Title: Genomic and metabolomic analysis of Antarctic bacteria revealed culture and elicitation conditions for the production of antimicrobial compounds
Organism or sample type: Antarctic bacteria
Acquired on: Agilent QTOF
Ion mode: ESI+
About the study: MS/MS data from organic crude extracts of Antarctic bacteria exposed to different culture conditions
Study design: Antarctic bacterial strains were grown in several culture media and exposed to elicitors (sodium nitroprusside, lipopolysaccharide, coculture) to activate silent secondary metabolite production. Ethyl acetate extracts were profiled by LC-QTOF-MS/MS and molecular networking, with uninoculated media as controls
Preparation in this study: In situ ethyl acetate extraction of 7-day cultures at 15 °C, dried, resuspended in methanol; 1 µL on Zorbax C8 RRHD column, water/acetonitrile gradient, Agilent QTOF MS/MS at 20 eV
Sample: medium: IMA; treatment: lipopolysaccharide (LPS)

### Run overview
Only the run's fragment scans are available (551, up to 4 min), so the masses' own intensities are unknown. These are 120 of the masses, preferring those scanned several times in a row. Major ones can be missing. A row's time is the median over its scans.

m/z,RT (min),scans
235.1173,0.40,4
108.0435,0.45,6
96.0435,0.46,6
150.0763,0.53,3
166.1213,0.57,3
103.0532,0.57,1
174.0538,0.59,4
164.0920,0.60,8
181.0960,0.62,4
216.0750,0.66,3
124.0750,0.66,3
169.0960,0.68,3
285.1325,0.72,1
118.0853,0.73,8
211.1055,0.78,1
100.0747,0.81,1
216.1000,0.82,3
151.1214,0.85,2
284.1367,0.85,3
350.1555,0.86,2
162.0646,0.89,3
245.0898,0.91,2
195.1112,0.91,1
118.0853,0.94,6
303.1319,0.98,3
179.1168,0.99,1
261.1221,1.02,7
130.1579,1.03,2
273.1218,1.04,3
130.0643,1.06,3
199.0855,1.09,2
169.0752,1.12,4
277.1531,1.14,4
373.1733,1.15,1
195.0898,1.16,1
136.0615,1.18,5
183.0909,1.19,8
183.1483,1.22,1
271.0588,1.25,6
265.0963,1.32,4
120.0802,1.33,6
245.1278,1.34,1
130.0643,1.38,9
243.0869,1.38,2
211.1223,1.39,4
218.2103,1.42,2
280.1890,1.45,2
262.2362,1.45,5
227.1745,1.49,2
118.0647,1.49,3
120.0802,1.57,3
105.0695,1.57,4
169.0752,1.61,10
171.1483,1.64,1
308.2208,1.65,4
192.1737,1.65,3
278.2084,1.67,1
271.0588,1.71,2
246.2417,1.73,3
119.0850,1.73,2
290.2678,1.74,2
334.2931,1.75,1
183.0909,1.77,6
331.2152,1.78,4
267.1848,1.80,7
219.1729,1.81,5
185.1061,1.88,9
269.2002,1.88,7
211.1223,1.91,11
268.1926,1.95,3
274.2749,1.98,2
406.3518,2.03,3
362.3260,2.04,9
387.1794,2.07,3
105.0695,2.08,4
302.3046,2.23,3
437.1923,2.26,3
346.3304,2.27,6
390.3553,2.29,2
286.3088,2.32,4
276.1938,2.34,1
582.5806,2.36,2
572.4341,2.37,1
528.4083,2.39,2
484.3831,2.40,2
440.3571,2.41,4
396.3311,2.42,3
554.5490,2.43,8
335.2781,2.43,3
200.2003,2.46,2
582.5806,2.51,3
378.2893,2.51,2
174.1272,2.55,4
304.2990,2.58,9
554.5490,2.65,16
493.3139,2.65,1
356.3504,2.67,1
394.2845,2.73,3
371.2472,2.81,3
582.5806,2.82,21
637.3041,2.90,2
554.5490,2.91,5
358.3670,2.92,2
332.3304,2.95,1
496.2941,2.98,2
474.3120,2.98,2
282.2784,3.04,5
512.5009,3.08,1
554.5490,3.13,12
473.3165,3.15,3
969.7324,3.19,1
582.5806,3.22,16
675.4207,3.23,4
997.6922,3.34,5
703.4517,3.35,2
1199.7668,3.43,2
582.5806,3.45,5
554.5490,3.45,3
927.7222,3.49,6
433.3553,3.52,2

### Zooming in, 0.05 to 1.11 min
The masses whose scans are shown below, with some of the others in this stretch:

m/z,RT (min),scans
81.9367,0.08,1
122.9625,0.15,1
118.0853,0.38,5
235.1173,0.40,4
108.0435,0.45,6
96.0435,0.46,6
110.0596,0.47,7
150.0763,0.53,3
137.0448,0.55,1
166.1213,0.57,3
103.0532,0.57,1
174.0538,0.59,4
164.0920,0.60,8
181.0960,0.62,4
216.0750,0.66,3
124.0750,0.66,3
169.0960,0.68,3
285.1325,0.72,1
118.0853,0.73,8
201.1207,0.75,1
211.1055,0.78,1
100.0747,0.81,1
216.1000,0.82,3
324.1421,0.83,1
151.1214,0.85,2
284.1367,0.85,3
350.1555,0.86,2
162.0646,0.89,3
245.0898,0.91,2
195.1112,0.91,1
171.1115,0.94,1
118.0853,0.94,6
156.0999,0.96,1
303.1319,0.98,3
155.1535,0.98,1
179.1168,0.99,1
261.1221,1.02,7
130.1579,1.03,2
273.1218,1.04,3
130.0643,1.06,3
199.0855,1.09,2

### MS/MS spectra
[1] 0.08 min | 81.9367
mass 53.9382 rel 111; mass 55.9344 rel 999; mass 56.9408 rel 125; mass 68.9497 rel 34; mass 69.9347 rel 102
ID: Reads as inorganic or metal-containing ion.

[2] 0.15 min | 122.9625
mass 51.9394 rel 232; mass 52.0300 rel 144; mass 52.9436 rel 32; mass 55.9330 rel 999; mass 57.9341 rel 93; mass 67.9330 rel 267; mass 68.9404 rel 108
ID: Reads as inorganic or metal-containing ion.

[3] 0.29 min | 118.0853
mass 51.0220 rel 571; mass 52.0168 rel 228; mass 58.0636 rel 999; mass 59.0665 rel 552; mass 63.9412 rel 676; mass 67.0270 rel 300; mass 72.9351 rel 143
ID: Best ion formula, uncertain: C5H12NO2+.
Fragment ions:
51.0220 C4H3+
52.0168 C3H2N+
58.0636 C3H8N+ (loss of C2H4O2)

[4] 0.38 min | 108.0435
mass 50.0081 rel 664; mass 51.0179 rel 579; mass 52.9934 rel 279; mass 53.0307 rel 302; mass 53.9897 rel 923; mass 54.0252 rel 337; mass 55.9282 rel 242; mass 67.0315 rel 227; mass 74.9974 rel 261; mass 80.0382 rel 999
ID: Ion formula C6H6NO+; adduct and structure open. A better scan would help confirm this. Much of the strong signal is not assigned to this ion.

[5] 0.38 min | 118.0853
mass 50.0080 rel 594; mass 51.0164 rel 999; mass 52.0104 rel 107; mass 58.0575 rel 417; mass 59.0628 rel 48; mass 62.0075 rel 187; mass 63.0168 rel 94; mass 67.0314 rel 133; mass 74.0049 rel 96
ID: Best ion formula, uncertain: C5H12NO2+. A better scan would help confirm this. Much of the strong signal is not assigned to this ion.

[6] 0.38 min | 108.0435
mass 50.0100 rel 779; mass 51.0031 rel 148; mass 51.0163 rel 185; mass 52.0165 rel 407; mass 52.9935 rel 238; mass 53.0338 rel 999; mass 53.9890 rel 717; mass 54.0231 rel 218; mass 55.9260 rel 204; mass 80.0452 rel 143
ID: Ion formula C6H6NO+; adduct and structure open. A better scan would help confirm this. Much of the strong signal is not assigned to this ion.

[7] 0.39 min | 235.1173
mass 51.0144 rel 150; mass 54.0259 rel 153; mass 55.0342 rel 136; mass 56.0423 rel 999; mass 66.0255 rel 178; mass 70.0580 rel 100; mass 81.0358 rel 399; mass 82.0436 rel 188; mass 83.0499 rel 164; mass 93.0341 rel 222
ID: Ion formula C11H15N4O2+; adduct and structure open. A better scan would help confirm this. Much of the strong signal is not assigned to this ion.

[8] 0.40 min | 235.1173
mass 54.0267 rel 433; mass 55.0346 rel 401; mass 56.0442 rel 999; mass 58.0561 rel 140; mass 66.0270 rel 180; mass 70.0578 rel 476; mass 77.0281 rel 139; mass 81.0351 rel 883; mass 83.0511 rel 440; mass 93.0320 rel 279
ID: Ion formula C11H15N4O2+; adduct and structure open. A better scan would help confirm this. Much of the strong signal is not assigned to this ion.

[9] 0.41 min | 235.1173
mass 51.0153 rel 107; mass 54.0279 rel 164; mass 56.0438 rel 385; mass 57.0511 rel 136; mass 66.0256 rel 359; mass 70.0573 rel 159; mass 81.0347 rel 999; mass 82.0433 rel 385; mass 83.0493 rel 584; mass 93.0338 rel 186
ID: Tentatively Cyclo(his-pro), O=C1C(Cc2cnc[nH]2)N=C(O)C2CCCN12 or a related isomer (C11H14N4O2, [M+H]+). A better scan would help confirm this.
Candidates for C11H14N4O2 [M+H]+, with the chance of each:
Cyclo(his-pro), O=C1C(Cc2cnc[nH]2)N=C(O)C2CCCN12 0.32
something else 0.68
Fragment ions:
81.0347 C5H5O+ (loss of C6H10N4O)
83.0493 C5H7O+ (loss of C6H8N4O)
93.0338 C6H5O+ (loss of C5H10N4O)

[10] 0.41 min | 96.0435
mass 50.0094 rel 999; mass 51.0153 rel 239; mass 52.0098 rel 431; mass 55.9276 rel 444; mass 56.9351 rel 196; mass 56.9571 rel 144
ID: Best ion formula, uncertain: C5H6NO+. A better scan would help confirm this. Much of the strong signal is not assigned to this ion.

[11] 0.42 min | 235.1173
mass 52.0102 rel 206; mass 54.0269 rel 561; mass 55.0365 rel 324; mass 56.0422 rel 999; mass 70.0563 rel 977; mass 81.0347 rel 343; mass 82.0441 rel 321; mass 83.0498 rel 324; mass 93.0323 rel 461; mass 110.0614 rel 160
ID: Ion formula C11H15N4O2+; adduct and structure open. A better scan would help confirm this. Much of the strong signal is not assigned to this ion.

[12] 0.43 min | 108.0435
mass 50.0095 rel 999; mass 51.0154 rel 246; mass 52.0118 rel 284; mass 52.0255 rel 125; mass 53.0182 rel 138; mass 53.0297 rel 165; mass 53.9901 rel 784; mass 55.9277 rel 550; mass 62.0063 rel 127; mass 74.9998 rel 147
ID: Best ion formula, uncertain: C6H6NO+. A better scan would help confirm this. Much of the strong signal is not assigned to this ion.

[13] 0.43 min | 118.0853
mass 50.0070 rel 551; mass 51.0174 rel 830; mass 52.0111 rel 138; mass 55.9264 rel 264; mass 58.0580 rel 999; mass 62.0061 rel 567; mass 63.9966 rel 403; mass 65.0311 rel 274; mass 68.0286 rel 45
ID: Best ion formula, uncertain: C5H12NO2+. A better scan would help confirm this. Much of the strong signal is not assigned to this ion.

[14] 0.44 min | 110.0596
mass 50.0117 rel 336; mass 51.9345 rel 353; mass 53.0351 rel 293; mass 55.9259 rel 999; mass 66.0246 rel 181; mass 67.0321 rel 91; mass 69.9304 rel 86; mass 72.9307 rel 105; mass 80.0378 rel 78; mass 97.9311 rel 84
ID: Ion formula C6H8NO+; adduct and structure open. Much of the strong signal is not assigned to this ion.

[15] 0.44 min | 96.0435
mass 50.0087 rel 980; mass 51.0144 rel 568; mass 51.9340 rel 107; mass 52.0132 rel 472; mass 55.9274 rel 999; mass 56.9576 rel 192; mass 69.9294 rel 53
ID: Best ion formula, uncertain: C5H6NO+. A better scan would help confirm this. Much of the strong signal is not assigned to this ion.

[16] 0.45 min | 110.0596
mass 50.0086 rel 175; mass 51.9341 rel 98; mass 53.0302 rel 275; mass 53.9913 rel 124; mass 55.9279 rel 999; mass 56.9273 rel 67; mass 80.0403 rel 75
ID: Ion formula C6H8NO+; adduct and structure open. Much of the strong signal is not assigned to this ion.

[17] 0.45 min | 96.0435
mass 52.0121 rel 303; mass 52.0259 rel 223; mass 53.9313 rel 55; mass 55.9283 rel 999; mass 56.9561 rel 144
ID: Best ion formula, uncertain: C5H6NO+. A better scan would help confirm this. Much of the strong signal is not assigned to this ion.

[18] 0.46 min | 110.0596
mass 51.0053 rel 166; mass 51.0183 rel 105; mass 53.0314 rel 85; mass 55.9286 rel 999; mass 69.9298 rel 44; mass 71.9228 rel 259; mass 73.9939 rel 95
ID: Ion formula C6H8NO+; adduct and structure open. Much of the strong signal is not assigned to this ion.

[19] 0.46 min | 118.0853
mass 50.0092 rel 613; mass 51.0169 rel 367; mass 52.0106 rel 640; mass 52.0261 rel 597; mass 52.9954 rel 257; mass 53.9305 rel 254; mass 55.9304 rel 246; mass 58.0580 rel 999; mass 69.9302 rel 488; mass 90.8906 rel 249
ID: Best ion formula, uncertain: C5H12NO2+. Much of the strong signal is not assigned to this ion.

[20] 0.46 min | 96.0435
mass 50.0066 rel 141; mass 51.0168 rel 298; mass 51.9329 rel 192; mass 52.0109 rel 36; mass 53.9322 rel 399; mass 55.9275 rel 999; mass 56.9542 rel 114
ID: Best ion formula, uncertain: C5H6NO+. A better scan would help confirm this. Much of the strong signal is not assigned to this ion.

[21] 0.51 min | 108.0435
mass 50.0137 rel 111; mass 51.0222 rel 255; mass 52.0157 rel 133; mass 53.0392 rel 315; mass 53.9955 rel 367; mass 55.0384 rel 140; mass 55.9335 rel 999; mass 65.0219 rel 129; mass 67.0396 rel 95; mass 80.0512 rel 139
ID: Ion formula C6H6NO+; adduct and structure open. A better scan would help confirm this. Much of the strong signal is not assigned to this ion.

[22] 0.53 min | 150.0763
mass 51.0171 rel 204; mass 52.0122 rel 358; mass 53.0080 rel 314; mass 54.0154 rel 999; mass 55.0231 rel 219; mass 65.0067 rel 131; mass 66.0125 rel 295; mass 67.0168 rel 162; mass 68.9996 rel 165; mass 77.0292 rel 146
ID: Likely formula C6H7N5 ([M+H]+, ion C6H8N5+). Much of the strong signal is not assigned to this ion.

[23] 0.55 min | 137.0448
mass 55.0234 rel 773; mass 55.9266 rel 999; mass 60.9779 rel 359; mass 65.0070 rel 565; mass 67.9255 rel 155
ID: Best ion formula, uncertain: C5H5N4O+. Much of the strong signal is not assigned to this ion.

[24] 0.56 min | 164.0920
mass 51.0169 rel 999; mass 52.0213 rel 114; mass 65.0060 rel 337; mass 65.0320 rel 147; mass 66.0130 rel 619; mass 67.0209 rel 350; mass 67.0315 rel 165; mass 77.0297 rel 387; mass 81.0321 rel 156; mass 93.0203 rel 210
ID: Ion formula C7H10N5+; adduct and structure open. A better scan would help confirm this. Much of the strong signal is not assigned to this ion.

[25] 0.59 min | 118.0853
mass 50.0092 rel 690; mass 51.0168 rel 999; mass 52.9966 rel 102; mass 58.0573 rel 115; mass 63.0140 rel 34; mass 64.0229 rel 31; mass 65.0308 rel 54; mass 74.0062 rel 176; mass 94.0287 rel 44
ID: Ion formula C5H12NO2+; adduct and structure open. A better scan would help confirm this. Much of the strong signal is not assigned to this ion.

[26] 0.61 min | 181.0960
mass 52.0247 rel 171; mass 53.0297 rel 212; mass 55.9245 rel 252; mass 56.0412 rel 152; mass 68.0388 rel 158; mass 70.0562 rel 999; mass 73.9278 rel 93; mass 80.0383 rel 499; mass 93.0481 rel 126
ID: Best ion formula, uncertain: C9H13N2O2+. A better scan would help confirm this. Much of the strong signal is not assigned to this ion.

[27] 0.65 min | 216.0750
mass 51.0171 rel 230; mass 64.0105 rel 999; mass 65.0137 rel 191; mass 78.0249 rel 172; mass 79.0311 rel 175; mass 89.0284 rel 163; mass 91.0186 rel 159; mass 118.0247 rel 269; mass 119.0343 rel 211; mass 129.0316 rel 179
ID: Best ion formula, uncertain: C11H10N3O2+. A better scan would help confirm this. Much of the strong signal is not assigned to this ion.

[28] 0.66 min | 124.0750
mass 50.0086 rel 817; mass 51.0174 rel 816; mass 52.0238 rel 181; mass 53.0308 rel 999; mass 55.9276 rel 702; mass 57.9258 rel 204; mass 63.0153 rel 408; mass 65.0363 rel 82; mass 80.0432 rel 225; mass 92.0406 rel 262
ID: Ion formula C7H10NO+; adduct and structure open. Much of the strong signal is not assigned to this ion.

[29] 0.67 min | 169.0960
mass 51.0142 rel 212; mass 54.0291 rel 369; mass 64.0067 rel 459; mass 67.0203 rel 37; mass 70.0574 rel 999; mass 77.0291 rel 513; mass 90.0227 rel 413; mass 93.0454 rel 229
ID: Best ion formula, uncertain: C8H13N2O2+. A better scan would help confirm this. Much of the strong signal is not assigned to this ion.

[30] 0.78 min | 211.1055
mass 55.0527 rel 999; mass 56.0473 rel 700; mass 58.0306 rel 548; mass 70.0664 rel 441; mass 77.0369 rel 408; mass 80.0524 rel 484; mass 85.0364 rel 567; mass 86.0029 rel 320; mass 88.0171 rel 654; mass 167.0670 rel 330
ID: Best ion formula, uncertain: C10H15N2O3+. A better scan would help confirm this.

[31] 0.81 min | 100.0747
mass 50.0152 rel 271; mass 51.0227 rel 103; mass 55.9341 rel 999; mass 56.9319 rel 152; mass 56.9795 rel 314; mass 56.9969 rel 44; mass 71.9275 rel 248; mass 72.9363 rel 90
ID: Best ion formula, uncertain: C5H10NO+. Much of the strong signal is not assigned to this ion.

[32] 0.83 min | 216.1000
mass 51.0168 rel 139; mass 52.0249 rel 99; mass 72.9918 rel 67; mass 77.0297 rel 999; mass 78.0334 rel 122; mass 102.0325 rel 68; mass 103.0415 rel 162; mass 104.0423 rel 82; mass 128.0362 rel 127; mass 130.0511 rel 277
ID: Best ion formula, uncertain: C13H14NO2+. A better scan would help confirm this. Much of the strong signal is not assigned to this ion.

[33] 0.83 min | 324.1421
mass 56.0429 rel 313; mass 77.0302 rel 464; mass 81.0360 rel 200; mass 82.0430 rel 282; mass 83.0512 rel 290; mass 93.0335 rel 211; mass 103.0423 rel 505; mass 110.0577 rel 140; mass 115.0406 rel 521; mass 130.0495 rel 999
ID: By mass alone: 130.0495 C5H8NO3+.

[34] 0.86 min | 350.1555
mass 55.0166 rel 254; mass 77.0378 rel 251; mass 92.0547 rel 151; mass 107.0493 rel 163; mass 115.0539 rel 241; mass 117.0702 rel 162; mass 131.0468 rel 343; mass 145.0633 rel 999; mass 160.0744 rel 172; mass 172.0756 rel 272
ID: By mass alone: 117.0702 C9H9+, 55.0166 C3H3O+.

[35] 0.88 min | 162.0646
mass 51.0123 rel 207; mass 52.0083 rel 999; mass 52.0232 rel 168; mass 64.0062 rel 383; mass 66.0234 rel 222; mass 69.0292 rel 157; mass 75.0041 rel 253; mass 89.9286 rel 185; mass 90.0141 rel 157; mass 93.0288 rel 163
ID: Ion formula C8H8N3O+; adduct and structure open. A better scan would help confirm this. Much of the strong signal is not assigned to this ion.

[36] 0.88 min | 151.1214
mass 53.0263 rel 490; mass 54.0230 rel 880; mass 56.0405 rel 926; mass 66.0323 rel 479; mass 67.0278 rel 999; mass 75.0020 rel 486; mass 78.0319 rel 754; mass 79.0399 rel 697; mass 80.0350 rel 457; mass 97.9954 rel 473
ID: Best ion formula, uncertain: C9H15N2+. A better scan would help confirm this. Much of the strong signal is not assigned to this ion.

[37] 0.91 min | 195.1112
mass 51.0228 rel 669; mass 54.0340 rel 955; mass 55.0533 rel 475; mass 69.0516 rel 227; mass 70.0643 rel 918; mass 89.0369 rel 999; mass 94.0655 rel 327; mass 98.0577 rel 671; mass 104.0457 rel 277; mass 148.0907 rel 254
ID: Best ion formula, uncertain: C10H15N2O2+. A better scan would help confirm this.
Fragment ions:
51.0228 C4H3+ (loss of C6H12N2O2)
54.0340 C3H4N+ (loss of C7H11NO2)
55.0533 C4H7+ (loss of C6H8N2O2)
70.0643 C4H8N+ (loss of C6H7NO2)
89.0369 C7H5+ (loss of C3H10N2O2)
94.0655 C6H8N+ (loss of C4H7NO2)

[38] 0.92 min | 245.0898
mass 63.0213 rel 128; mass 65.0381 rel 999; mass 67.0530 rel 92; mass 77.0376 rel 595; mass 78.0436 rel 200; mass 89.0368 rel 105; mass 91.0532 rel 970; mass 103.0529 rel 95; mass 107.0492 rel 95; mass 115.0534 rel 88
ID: Tentative formulas, best first: C13H13N2O3+ 0.48.

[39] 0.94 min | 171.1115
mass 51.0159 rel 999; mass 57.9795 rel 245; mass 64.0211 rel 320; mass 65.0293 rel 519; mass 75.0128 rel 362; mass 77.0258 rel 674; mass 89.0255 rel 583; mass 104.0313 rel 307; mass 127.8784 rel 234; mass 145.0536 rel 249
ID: Best ion formula, uncertain: C8H15N2O2+. A better scan would help confirm this. Much of the strong signal is not assigned to this ion.

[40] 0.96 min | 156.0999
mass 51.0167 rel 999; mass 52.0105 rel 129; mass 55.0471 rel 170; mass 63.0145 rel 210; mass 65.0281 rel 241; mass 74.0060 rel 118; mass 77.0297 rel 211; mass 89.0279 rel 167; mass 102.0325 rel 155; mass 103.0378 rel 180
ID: Best ion formula, uncertain: C8H14NO2+. A better scan would help confirm this. Much of the strong signal is not assigned to this ion.

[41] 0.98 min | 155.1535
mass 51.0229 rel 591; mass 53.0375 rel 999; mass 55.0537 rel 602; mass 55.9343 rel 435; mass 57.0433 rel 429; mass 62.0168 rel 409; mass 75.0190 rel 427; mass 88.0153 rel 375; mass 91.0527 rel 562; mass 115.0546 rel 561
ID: Best ion formula, uncertain: C9H19N2+. Much of the strong signal is not assigned to this ion.

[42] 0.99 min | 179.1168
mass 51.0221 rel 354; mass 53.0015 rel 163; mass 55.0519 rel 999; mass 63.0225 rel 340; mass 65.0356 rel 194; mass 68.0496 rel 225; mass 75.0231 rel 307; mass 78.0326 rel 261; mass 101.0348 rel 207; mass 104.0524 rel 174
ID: Best ion formula, uncertain: C10H15N2O+. Much of the strong signal is not assigned to this ion.

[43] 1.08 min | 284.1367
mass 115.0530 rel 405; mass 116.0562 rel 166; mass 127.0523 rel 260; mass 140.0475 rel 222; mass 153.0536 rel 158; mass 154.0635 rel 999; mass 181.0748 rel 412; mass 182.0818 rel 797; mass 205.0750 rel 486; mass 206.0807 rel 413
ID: Likely formula C16H17N3O2 ([M+H]+, ion C16H18N3O2+).
Fragment ions:
115.0530 C9H7+ (loss of C7H11N3O2)
127.0523 C10H7+ (loss of C6H11N3O2)
140.0475 C10H6N+ (loss of C6H12N2O2)
154.0635 C11H8N+ (loss of C5H10N2O2)
181.0748 C12H9N2+ (loss of C4H9NO2)
205.0750 C14H9N2+

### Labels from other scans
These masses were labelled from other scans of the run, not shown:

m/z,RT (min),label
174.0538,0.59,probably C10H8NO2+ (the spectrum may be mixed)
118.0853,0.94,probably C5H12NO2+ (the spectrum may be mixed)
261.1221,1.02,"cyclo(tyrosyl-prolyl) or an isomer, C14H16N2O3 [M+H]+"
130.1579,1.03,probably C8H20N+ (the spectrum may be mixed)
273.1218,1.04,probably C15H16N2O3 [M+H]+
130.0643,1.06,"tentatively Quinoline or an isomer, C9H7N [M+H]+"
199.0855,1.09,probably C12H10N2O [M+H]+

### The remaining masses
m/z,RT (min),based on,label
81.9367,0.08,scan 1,probably an inorganic or metal-containing ion
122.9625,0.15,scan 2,probably an inorganic or metal-containing ion
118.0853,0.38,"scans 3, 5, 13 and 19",tentatively C5H12NO2+
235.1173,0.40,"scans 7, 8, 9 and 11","tentatively Cyclo(his-pro) or an isomer, C11H14N4O2 [M+H]+"
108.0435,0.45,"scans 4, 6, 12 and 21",probably C6H6NO+ (the spectrum may be mixed)
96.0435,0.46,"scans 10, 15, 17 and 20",tentatively C5H6NO+ (the spectrum may be mixed)
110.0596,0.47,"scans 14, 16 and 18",probably C6H8NO+ (the spectrum may be mixed)
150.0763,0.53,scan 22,probably C6H7N5 [M+H]+ (the spectrum may be mixed)
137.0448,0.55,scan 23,tentatively C5H5N4O+ (the spectrum may be mixed)
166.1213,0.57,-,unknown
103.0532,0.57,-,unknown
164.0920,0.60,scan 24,probably C7H10N5+ (the spectrum may be mixed)
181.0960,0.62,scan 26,tentatively C9H13N2O2+ (the spectrum may be mixed)
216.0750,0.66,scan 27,tentatively C11H10N3O2+ (the spectrum may be mixed)
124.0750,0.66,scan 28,probably C7H10NO+ (the spectrum may be mixed)
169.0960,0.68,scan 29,tentatively C8H13N2O2+ (the spectrum may be mixed)
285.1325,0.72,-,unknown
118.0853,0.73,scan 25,probably C5H12NO2+ (the spectrum may be mixed)
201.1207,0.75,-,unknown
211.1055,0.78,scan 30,tentatively C10H15N2O3+
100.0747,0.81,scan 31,tentatively C5H10NO+ (the spectrum may be mixed)
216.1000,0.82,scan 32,tentatively C13H14NO2+ (the spectrum may be mixed)
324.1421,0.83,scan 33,unknown
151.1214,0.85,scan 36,tentatively C9H15N2+ (the spectrum may be mixed)
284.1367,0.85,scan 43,probably C16H17N3O2 [M+H]+
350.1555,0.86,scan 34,unknown
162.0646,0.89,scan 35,probably C8H8N3O+ (the spectrum may be mixed)
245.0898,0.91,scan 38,unknown
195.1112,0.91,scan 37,tentatively C10H15N2O2+
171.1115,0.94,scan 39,tentatively C8H15N2O2+ (the spectrum may be mixed)
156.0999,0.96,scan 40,tentatively C8H14NO2+ (the spectrum may be mixed)
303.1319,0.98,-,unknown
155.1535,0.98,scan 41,tentatively C9H19N2+ (the spectrum may be mixed)
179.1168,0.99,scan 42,tentatively C10H15N2O+ (the spectrum may be mixed)